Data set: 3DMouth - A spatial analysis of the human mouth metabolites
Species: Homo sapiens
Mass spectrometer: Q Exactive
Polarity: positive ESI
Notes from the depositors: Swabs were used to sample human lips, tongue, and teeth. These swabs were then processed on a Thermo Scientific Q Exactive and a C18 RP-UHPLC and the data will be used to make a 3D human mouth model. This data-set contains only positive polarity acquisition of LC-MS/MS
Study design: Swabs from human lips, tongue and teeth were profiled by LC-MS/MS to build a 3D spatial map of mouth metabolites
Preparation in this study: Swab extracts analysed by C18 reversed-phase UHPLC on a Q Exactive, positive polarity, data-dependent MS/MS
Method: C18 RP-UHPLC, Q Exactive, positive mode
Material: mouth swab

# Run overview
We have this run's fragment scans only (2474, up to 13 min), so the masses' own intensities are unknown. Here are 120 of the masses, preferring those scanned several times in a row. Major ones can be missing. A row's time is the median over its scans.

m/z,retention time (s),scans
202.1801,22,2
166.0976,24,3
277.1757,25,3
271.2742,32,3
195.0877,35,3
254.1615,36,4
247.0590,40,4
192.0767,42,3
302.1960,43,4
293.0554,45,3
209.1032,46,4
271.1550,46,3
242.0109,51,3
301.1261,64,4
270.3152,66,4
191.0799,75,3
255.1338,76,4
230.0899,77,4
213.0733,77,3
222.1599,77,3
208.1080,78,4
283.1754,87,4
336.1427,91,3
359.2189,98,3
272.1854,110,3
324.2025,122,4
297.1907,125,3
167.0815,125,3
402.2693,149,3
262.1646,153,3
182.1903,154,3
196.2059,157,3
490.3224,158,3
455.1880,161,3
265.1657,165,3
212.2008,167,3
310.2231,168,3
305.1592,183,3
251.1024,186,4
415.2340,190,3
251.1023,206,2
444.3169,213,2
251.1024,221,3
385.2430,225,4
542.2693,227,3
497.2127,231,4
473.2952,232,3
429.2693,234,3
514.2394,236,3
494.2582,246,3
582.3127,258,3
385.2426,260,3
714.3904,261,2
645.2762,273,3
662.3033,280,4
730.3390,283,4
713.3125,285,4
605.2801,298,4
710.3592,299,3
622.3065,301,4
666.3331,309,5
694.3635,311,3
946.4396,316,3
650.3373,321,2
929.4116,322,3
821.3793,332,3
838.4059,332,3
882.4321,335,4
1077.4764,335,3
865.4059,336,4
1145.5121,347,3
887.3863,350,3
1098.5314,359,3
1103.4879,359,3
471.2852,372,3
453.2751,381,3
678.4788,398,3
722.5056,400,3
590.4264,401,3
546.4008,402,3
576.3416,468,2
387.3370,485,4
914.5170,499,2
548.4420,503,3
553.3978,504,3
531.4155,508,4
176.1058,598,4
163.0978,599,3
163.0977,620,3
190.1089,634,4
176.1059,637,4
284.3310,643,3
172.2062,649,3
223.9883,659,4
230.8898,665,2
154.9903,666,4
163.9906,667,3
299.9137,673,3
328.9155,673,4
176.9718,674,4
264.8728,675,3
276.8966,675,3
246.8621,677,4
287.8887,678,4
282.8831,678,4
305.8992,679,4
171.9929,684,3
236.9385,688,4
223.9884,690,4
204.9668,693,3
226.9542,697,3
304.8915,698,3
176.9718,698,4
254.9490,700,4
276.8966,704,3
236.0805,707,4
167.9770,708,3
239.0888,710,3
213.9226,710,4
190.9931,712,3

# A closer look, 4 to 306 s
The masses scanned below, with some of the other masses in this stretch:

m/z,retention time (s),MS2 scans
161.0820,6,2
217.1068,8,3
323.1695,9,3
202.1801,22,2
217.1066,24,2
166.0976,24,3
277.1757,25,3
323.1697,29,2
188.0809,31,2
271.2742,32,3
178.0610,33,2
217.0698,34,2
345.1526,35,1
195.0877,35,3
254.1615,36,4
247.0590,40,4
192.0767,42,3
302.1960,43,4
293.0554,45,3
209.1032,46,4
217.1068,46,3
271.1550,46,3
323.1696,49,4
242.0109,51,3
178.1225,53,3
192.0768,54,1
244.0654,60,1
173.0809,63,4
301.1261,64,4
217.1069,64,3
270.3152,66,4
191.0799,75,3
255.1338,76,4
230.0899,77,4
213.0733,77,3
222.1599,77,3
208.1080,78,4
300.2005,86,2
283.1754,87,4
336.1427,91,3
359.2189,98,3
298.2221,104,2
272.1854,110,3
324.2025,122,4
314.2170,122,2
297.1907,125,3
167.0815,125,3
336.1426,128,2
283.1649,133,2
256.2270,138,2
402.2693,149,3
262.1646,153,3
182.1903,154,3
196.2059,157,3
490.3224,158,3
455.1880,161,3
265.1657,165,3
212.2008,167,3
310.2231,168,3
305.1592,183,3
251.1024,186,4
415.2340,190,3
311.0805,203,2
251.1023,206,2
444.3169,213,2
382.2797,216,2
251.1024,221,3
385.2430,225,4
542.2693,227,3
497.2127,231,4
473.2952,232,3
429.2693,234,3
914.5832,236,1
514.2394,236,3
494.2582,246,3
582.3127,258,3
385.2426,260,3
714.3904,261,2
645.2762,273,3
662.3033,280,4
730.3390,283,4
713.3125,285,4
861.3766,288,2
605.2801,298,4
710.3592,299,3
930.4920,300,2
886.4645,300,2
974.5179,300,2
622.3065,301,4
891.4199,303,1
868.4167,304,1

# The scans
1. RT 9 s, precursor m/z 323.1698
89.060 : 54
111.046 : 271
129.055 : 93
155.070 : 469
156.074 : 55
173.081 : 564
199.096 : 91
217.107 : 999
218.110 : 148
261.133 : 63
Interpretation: Ion formula C14H27O8+; adduct and structure open. Confidence 0.98.
Fragment ions: 261.133 = C12H21O6+ (C2H6O2 lost) | 217.107 = C10H17O5+ | 129.055 = C6H9O3+ | 111.046 = C6H7O2+ | 89.060 = C4H9O2+

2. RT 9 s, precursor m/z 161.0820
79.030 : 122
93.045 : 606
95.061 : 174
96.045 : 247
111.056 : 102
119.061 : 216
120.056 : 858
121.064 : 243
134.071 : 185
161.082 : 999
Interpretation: Ion formula C8H9N4+; adduct and structure open. Confidence 1.00.
Fragment ions: 161.082 = C8H9N4+ (precursor) | 134.071 = C7H8N3+ (HCN lost) | 120.056 = C6H6N3+ (C2H3N lost) | 119.061 = C7H7N2+ (CH2N2 lost) | 95.061 = C5H7N2+ (C3H2N2 lost) | 93.045 = C5H5N2+ (C3H4N2 lost) | 79.030 = C4H3N2+ (C4H6N2 lost)

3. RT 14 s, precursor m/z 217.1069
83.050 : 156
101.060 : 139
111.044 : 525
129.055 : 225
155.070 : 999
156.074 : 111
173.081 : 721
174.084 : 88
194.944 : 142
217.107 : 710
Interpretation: Ion formula C10H17O5+; adduct and structure open. May be an in-source fragment. Confidence 0.99.
Fragment ions: 217.107 = C10H17O5+ (precursor) | 129.055 = C6H9O3+ (C4H8O2 lost) | 111.044 = C6H7O2+ | 101.060 = C5H9O2+ | 83.050 = C5H7O+

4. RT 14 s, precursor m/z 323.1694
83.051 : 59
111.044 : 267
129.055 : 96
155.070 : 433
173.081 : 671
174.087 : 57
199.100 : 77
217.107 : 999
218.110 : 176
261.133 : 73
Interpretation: Ion formula C14H27O8+; adduct and structure open. Confidence 0.98. Class: Fatty Acyls.
Fragment ions: 261.133 = C12H21O6+ (C2H6O2 lost) | 217.107 = C10H17O5+ | 129.055 = C6H9O3+ | 111.044 = C6H7O2+ | 83.051 = C5H7O+

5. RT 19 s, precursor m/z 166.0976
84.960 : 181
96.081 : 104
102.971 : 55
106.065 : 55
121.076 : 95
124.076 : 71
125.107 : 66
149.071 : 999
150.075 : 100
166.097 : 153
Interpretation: Likely formula C8H11N3O ([M+H]+, ion C8H12N3O+). Confidence 0.97.
Fragment ions: 166.097 = C8H12N3O+ (precursor) | 149.071 = C8H9N2O+ (NH3 lost) | 124.076 = C7H10NO+ (CH2N2 lost) | 121.076 = C7H9N2+ (CH3NO lost) | 106.065 = C7H8N+ (CH4N2O lost) | 96.081 = C6H10N+ (C2H2N2O lost)
Possible structures for C8H11N3O [M+H]+ (probability): (3-amino-4-methylphenyl)urea, Cc1ccc(NC(N)=O)cc1N: 0.17 | (5-amino-2-methylphenyl)urea, Cc1ccc(N)cc1NC(N)=O: 0.03 | something else: 0.80

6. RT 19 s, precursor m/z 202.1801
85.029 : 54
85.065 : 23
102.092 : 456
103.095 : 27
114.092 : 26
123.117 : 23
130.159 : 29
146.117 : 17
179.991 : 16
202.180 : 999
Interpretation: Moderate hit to 4-Hydroxy-1-(2-hydroxyethyl)-2,2,6,6-tetramethylpiperidine, CC1(C)CC(O)CC(C)(C)N1CCO; C11H23NO2 as [M+H]+. The formula is firmer than the structure.
Fragment ions: 202.180 = C11H24NO2+ (precursor) | 146.117 = C7H16NO2+ (C4H8 lost) | 123.117 = C9H15+ | 102.092 = C5H12NO+ | 85.065 = C5H9O+

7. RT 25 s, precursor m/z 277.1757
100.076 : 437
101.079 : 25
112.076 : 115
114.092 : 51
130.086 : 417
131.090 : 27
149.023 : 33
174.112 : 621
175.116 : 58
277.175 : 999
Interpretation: Likely formula C12H24N2O5 ([M+H]+, ion C12H25N2O5+). Confidence 0.92. Class: Oxazinanes.
Fragment ions: 277.175 = C12H25N2O5+ (precursor) | 174.112 = C8H16NO3+ | 149.023 = C8H5O3+ | 130.086 = C6H12NO2+ | 114.092 = C6H12NO+ | 112.076 = C6H10NO+ | 100.076 = C5H10NO+
Possible structures for C12H24N2O5 [M+H]+ (probability): [O-][N+]1(CCOCC[N+]2([O-])CCOCC2)CCOCC1 (in silico): 0.15 | 4-[2-(2-morpholin-4-yloxyethoxy)ethoxy]morpholine, C(CON1CCOCC1)OCCON1CCOCC1: 0.04 | something else: 0.81

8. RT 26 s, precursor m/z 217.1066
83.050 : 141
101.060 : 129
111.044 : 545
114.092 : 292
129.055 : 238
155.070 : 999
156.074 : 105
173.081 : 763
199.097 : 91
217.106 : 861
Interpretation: Ion formula C10H17O5+; adduct and structure open. May be an in-source fragment. Confidence 0.99.
Fragment ions: 217.106 = C10H17O5+ (precursor) | 199.097 = C10H15O4+ (H2O lost) | 129.055 = C6H9O3+ (C4H8O2 lost) | 111.044 = C6H7O2+ | 101.060 = C5H9O2+ | 83.050 = C5H7O+

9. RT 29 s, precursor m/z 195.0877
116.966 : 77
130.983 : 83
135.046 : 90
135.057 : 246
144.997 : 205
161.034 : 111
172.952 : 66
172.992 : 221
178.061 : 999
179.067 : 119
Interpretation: Ion formula C8H11N4O2+; adduct and structure open. Confidence 1.00.
Fragment ions: 178.061 = C8H8N3O2+ (NH3 lost) | 135.057 = C7H7N2O+ (CH4N2O lost)
Possible structures for C8H10N4O2 [M+H]+ (probability): [3-(carbamoylamino)phenyl]urea, NC(=O)Nc1cccc(NC(N)=O)c1: 0.38 | 3-(2-carbamoylhydrazinyl)benzamide, NC(=O)NNc1cccc(C(N)=O)c1: 0.04 | something else: 0.58

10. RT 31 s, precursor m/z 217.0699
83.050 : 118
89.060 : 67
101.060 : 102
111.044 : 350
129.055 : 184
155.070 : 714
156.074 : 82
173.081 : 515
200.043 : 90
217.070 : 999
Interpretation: Ion formula C8H10N4NaO2+; adduct and structure open. This ion alone may not settle the call. Confidence 0.97.
Fragment ions: 217.070 = C8H10N4NaO2+ (precursor) | 200.043 = C8H7N3NaO2+ (NH3 lost) | 111.044 = C6H7O2+ | 101.060 = C5H9O2+ | 83.050 = C5H7O+

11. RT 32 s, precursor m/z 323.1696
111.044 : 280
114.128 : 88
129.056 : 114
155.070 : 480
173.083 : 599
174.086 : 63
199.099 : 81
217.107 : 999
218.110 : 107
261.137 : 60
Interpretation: Ion formula C14H27O8+; adduct and structure open. Confidence 0.98.
Fragment ions: 261.137 = C12H21O6+ (C2H6O2 lost) | 217.107 = C10H17O5+ | 129.056 = C6H9O3+ | 111.044 = C6H7O2+

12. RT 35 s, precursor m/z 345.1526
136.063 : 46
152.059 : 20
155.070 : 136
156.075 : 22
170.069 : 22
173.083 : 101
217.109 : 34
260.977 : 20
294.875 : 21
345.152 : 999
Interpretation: Ion formula C14H26NaO8+; adduct and structure open. Confidence 0.97. Class: Fatty Acyls. This ion alone may not settle the call.
Fragment ions: 345.152 = C14H26NaO8+ (precursor) | 217.109 = C10H17O5+

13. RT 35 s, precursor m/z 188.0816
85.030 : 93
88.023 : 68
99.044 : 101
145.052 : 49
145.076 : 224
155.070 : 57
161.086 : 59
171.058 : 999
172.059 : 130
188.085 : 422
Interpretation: Likely formula C10H9N3O ([M+H]+, ion C10H10N3O+). Confidence 0.93.
Fragment ions: 188.085 = C10H10N3O+ (precursor) | 171.058 = C10H7N2O+ (NH3 lost) | 145.076 = C9H9N2+ (HNCO lost)

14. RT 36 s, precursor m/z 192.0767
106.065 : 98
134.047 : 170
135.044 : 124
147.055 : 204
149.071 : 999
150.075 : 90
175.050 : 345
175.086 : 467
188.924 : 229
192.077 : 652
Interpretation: Likely formula C9H9N3O2 ([M+H]+, ion C9H10N3O2+). Confidence 0.90.
Fragment ions: 192.077 = C9H10N3O2+ (precursor) | 175.050 = C9H7N2O2+ (NH3 lost) | 149.071 = C8H9N2O+ (HNCO lost) | 147.055 = C8H7N2O+ (CH3NO lost) | 135.044 = C8H7O2+ (CH3N3 lost) | 106.065 = C7H8N+ (C2H2N2O2 lost)

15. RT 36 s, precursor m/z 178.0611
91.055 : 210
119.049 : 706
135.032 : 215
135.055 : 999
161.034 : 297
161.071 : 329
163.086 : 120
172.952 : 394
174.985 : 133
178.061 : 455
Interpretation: Ion formula C8H8N3O2+; adduct and structure open. Confidence 0.97.
Fragment ions: 178.061 = C8H8N3O2+ (precursor) | 161.034 = C8H5N2O2+ (NH3 lost) | 135.055 = C7H7N2O+ (HNCO lost) | 91.055 = C7H7+ (CHN3O2 lost)

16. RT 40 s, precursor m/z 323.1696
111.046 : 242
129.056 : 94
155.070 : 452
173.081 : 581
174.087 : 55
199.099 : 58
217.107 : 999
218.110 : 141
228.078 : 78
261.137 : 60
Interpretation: Ion formula C14H27O8+; adduct and structure open. Confidence 0.98. Class: Fatty Acyls.
Fragment ions: 261.137 = C12H21O6+ (C2H6O2 lost) | 217.107 = C10H17O5+ | 129.056 = C6H9O3+ | 111.046 = C6H7O2+

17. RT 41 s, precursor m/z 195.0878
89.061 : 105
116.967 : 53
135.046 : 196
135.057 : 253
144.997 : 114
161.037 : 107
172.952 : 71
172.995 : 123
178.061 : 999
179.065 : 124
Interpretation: Ion formula C8H11N4O2+; adduct and structure open. Confidence 1.00.
Fragment ions: 178.061 = C8H8N3O2+ (NH3 lost) | 135.057 = C7H7N2O+ (CH4N2O lost)
Possible structures for C8H10N4O2 [M+H]+ (probability): [3-(carbamoylamino)phenyl]urea, NC(=O)Nc1cccc(NC(N)=O)c1: 0.38 | 3-(2-carbamoylhydrazinyl)benzamide, NC(=O)NNc1cccc(C(N)=O)c1: 0.04 | something else: 0.58

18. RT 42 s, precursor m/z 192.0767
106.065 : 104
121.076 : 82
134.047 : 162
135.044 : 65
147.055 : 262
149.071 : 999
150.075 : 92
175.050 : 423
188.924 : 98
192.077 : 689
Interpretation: Ion formula C9H10N3O2+; adduct and structure open. Confidence 1.00.
Fragment ions: 192.077 = C9H10N3O2+ (precursor) | 175.050 = C9H7N2O2+ (NH3 lost) | 149.071 = C8H9N2O+ (HNCO lost) | 147.055 = C8H7N2O+ (CH3NO lost) | 135.044 = C8H7O2+ (CH3N3 lost) | 121.076 = C7H9N2+ (C2HNO2 lost) | 106.065 = C7H8N+ (C2H2N2O2 lost)

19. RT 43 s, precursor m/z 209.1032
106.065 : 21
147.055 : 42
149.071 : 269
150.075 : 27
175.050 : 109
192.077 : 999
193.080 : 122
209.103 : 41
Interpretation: Elutes with scan 14, and the two masses fit one molecule, C9H9N3O2, as [M+H]+ there and [M+NH4]+ here. So this ion is probably C9H13N4O2+.
Fragment ions: 209.103 = C9H13N4O2+ (precursor) | 192.077 = C9H10N3O2+ (NH3 lost) | 149.071 = C8H9N2O+ (CH4N2O lost) | 147.055 = C8H7N2O+ (CH6N2O lost)

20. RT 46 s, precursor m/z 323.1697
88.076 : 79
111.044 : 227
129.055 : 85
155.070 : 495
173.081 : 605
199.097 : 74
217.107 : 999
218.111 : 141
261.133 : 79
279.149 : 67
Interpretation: Ion formula C14H27O8+; adduct and structure open. Confidence 0.98. Class: Fatty Acyls.
Fragment ions: 261.133 = C12H21O6+ (C2H6O2 lost) | 217.107 = C10H17O5+ | 129.055 = C6H9O3+ | 111.044 = C6H7O2+

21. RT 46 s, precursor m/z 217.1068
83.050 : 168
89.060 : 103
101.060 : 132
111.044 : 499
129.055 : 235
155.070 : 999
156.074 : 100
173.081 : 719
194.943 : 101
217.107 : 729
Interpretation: Ion formula C10H17O5+; adduct and structure open. Confidence 0.99.
Fragment ions: 217.107 = C10H17O5+ (precursor) | 129.055 = C6H9O3+ (C4H8O2 lost) | 111.044 = C6H7O2+ | 101.060 = C5H9O2+ | 89.060 = C4H9O2+ | 83.050 = C5H7O+

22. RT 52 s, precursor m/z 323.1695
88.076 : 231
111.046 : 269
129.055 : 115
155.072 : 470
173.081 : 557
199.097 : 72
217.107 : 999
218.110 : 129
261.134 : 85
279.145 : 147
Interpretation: Ion formula C14H27O8+; adduct and structure open. Confidence 0.98. Class: Fatty Acyls.
Fragment ions: 279.145 = C12H23O7+ (C2H4O lost) | 261.134 = C12H21O6+ (C2H6O2 lost) | 217.107 = C10H17O5+ | 129.055 = C6H9O3+ | 111.046 = C6H7O2+

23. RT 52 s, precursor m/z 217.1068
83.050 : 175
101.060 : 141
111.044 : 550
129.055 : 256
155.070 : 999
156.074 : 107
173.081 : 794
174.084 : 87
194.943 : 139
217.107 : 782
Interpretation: Ion formula C10H17O5+; adduct and structure open. May be an in-source fragment. Confidence 0.99.
Fragment ions: 217.107 = C10H17O5+ (precursor) | 129.055 = C6H9O3+ (C4H8O2 lost) | 111.044 = C6H7O2+ | 101.060 = C5H9O2+ | 83.050 = C5H7O+

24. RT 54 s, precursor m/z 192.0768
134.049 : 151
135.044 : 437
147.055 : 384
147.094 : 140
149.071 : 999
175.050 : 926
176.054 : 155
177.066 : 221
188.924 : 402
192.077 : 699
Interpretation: Likely formula C9H9N3O2 ([M+H]+, ion C9H10N3O2+). Confidence 0.90.
Fragment ions: 192.077 = C9H10N3O2+ (precursor) | 175.050 = C9H7N2O2+ (NH3 lost) | 149.071 = C8H9N2O+ (HNCO lost) | 147.055 = C8H7N2O+ (CH3NO lost) | 135.044 = C8H7O2+ (CH3N3 lost)

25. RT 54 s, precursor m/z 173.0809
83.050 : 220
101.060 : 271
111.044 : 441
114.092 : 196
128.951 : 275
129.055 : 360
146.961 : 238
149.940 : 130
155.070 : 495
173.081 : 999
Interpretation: Ion formula C8H13O4+; adduct and structure open. May be an in-source fragment. Confidence 0.99.
Fragment ions: 129.055 = C6H9O3+ (C2H4O lost) | 111.044 = C6H7O2+ (C2H6O2 lost) | 101.060 = C5H9O2+ (C3H4O2 lost) | 83.050 = C5H7O+ (C3H6O3 lost)

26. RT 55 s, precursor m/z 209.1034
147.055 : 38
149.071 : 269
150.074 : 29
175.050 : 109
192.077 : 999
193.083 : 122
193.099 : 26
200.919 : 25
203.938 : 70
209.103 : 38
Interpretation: This mass peaks at the same time as that of scan 14, and together they fit one molecule, C9H9N3O2, as [M+H]+ there and [M+NH4]+ here. That would make the ion C9H13N4O2+.
Fragment ions: 209.103 = C9H13N4O2+ (precursor) | 192.077 = C9H10N3O2+ (NH3 lost) | 149.071 = C8H9N2O+ (CH4N2O lost)
Possible structures (probability): [3-(carbamoylamino)-4-methylphenyl]urea, Cc1ccc(NC(N)=O)cc1NC(N)=O as [M+H]+: 0.19 | [3-(carbamoylamino)-2-methylphenyl]urea, Cc1c(NC(N)=O)cccc1NC(N)=O as [M+H]+: 0.06 | (3-isocyanato-4-methylphenyl)urea, Cc1ccc(NC(N)=O)cc1N=C=O as [M+NH4]+: 0.05 | something else: 0.70

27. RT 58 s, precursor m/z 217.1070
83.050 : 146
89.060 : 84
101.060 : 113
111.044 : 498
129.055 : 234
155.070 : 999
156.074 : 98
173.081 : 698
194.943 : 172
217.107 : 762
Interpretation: Ion formula C10H17O5+; adduct and structure open. May be an in-source fragment. Confidence 0.99.
Fragment ions: 217.107 = C10H17O5+ (precursor) | 129.055 = C6H9O3+ (C4H8O2 lost) | 111.044 = C6H7O2+ | 101.060 = C5H9O2+ | 89.060 = C4H9O2+ | 83.050 = C5H7O+

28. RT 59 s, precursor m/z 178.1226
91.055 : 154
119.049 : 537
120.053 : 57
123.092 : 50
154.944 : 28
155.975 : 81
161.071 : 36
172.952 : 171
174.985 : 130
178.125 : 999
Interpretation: Ion formula C11H16NO+; adduct and structure open. Confidence 1.00.
Fragment ions: 178.125 = C11H16NO+ (precursor) | 119.049 = C8H7O+ (C3H9N lost) | 91.055 = C7H7+ (C4H9NO lost)

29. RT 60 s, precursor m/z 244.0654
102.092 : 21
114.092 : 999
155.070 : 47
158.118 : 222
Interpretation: Formula candidates: C6H14NO9+ 0.16; C10H14NO4S+ 0.11.

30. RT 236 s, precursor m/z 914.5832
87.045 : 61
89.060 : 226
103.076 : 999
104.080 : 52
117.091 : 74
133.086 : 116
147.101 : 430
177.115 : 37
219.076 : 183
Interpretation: Low-mass fragments fit 89.060 C4H9O2+, 87.045 C4H7O2+.

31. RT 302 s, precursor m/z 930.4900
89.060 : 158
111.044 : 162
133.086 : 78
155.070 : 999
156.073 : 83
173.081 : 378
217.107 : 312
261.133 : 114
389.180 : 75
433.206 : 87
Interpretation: Ion formula probably C42H76NO21+. Confidence 0.58.
Fragment ions: 261.133 = C12H21O6+ | 217.107 = C10H17O5+ | 111.044 = C6H7O2+ | 89.060 = C4H9O2+

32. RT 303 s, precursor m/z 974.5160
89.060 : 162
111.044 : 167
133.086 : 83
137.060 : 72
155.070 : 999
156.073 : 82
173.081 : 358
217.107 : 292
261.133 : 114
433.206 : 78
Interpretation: Ion formula probably C44H80NO22+. Confidence 0.85.
Fragment ions: 261.133 = C12H21O6+ | 217.107 = C10H17O5+ | 137.060 = C8H9O2+ | 111.044 = C6H7O2+ | 89.060 = C4H9O2+

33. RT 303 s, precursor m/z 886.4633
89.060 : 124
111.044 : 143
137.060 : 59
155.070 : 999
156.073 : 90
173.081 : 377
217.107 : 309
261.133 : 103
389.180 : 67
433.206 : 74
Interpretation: Ion formula probably C40H72NO20+. Confidence 0.84.
Fragment ions: 261.133 = C12H21O6+ | 217.107 = C10H17O5+ | 137.060 = C8H9O2+ | 111.044 = C6H7O2+ | 89.060 = C4H9O2+

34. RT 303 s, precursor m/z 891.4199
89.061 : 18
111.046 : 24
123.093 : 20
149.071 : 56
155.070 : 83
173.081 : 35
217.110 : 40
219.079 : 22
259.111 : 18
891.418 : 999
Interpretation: Ion formula probably C40H68NaO20+. This ion alone may not settle the call. Confidence 0.80.
Fragment ions: 891.418 = C40H68NaO20+ (precursor) | 217.110 = C10H17O5+ | 111.046 = C6H7O2+ | 89.061 = C4H9O2+

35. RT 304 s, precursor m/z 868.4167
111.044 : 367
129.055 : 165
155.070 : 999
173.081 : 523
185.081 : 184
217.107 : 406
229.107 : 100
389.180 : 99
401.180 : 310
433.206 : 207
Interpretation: Ion formula probably C39H66NO20+. Confidence 0.85.
Fragment ions: 229.107 = C11H17O5+ | 217.107 = C10H17O5+ | 185.081 = C9H13O4+ | 129.055 = C6H9O3+ | 111.044 = C6H7O2+

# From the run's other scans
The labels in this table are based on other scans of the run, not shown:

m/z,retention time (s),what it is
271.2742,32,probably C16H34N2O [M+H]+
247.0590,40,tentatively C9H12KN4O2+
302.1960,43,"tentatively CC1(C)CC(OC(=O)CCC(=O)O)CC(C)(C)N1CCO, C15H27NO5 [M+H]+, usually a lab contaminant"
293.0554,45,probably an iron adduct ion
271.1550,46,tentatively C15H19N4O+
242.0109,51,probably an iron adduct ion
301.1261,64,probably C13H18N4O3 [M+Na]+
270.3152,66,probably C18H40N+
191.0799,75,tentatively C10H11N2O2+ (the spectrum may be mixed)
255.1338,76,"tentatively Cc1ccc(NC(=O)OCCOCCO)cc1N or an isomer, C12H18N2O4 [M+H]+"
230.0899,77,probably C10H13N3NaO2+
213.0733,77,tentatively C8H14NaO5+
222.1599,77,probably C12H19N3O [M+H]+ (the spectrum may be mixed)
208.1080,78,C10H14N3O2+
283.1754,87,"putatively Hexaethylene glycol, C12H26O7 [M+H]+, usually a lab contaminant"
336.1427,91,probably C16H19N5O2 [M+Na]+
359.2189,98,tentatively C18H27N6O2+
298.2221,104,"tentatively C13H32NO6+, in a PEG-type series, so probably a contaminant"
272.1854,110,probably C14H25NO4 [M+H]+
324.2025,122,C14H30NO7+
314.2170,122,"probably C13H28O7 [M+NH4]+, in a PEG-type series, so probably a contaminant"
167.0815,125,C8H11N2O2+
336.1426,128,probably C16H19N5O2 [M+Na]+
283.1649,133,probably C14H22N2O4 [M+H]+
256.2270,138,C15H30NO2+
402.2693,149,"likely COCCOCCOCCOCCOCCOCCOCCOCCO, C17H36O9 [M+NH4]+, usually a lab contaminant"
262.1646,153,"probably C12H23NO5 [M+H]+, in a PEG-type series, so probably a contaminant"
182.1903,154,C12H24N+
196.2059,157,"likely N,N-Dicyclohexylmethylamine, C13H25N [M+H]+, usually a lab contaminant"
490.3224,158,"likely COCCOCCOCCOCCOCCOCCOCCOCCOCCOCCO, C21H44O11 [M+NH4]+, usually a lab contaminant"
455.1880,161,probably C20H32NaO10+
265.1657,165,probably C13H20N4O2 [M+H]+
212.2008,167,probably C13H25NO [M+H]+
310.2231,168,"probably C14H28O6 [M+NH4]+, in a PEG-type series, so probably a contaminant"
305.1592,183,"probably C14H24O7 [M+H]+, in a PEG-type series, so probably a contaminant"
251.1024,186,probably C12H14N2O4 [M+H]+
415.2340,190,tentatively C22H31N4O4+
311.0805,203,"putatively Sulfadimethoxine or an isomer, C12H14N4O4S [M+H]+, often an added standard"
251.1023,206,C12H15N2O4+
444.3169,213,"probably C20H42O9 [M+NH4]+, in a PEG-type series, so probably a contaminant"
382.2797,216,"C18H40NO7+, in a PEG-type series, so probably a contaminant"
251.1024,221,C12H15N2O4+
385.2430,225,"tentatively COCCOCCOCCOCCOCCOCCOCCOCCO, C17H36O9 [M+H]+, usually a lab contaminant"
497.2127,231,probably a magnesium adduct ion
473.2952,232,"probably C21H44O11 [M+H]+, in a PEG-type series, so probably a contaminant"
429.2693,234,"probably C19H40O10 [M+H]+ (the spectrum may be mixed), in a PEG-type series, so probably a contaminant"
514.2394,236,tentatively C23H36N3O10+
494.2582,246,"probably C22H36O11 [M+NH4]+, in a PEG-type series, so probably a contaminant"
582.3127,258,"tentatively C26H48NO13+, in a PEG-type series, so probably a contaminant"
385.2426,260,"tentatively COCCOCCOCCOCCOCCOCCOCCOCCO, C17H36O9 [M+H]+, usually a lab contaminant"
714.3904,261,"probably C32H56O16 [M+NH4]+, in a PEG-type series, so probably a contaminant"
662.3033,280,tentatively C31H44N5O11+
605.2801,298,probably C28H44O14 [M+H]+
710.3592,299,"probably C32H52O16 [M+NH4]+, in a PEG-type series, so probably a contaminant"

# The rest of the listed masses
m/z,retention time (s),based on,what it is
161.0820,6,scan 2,C8H9N4+
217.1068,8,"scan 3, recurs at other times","C10H17O5+ (perhaps background, or a peak's tail)"
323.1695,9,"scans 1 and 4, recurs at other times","C14H27O8+ (perhaps background, or a peak's tail)"
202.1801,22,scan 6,"tentatively 4-Hydroxy-1-(2-hydroxyethyl)-2,2,6,6-tetramethylpiperidine or an isomer, C11H23NO2 [M+H]+, usually a lab contaminant"
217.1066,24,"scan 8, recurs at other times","C10H17O5+ (perhaps background, or a peak's tail)"
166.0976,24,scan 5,probably C8H11N3O [M+H]+
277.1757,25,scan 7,probably C12H24N2O5 [M+H]+
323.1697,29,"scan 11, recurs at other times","C14H27O8+ (perhaps background, or a peak's tail)"
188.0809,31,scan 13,probably C10H9N3O [M+H]+
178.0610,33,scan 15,C8H8N3O2+
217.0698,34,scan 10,probably C8H10N4NaO2+
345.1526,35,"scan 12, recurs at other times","probably C14H26NaO8+ (perhaps background, or a peak's tail)"
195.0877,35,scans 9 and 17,C8H11N4O2+
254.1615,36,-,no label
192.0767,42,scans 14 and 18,probably C9H9N3O2 [M+H]+
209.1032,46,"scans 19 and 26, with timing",probably [M+NH4]+ of the molecule that gives 192.0767 (C9H9N3O2)
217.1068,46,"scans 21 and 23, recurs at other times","C10H17O5+ (perhaps background, or a peak's tail)"
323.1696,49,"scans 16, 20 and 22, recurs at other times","C14H27O8+ (perhaps background, or a peak's tail)"
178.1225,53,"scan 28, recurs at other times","C11H16NO+ (perhaps background, or a peak's tail)"
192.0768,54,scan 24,probably C9H9N3O2 [M+H]+
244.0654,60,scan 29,no label
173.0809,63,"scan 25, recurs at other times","C8H13O4+ (perhaps background, or a peak's tail)"
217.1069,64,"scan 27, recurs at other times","C10H17O5+ (perhaps background, or a peak's tail)"
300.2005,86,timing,"probably [M+NH4]+ of the molecule that gives 283.1754 (putatively Hexaethylene glycol), usually a lab contaminant"
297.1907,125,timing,"probably [M+H]+ of the molecule that gives 314.2170 (C13H28O7), in a PEG-type series, so probably a contaminant"
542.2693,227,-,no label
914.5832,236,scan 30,no label
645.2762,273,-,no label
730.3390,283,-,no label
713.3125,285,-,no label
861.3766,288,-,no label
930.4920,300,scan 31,"tentatively C42H76NO21+, in a PEG-type series, so probably a contaminant"
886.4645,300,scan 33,"tentatively C40H72NO20+, in a PEG-type series, so probably a contaminant"
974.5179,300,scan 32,"tentatively C44H80NO22+, in a PEG-type series, so probably a contaminant"
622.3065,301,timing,probably [M+NH4]+ of the molecule that gives 605.2801 (C28H44O14)
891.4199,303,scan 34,tentatively C40H68NaO20+
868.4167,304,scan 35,tentatively C39H66NO20+

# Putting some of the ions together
- At 42 s, 2 masses probably come from one molecule, C9H9N3O2: 192.0767 [M+H]+ and 209.1032 [M+NH4]+.
- At 87 s, 2 masses probably come from one molecule, putatively Hexaethylene glycol (C12H26O7), usually a lab contaminant: 283.1754 [M+H]+ and 300.2005 [M+NH4]+.
- At 122 s, 2 masses probably come from one molecule, C13H28O7, in a PEG-type series, so probably a contaminant: 314.2170 [M+NH4]+ and 297.1907 [M+H]+.
- At 298 s, 2 masses probably come from one molecule, C28H44O14: 605.2801 [M+H]+ and 622.3065 [M+NH4]+.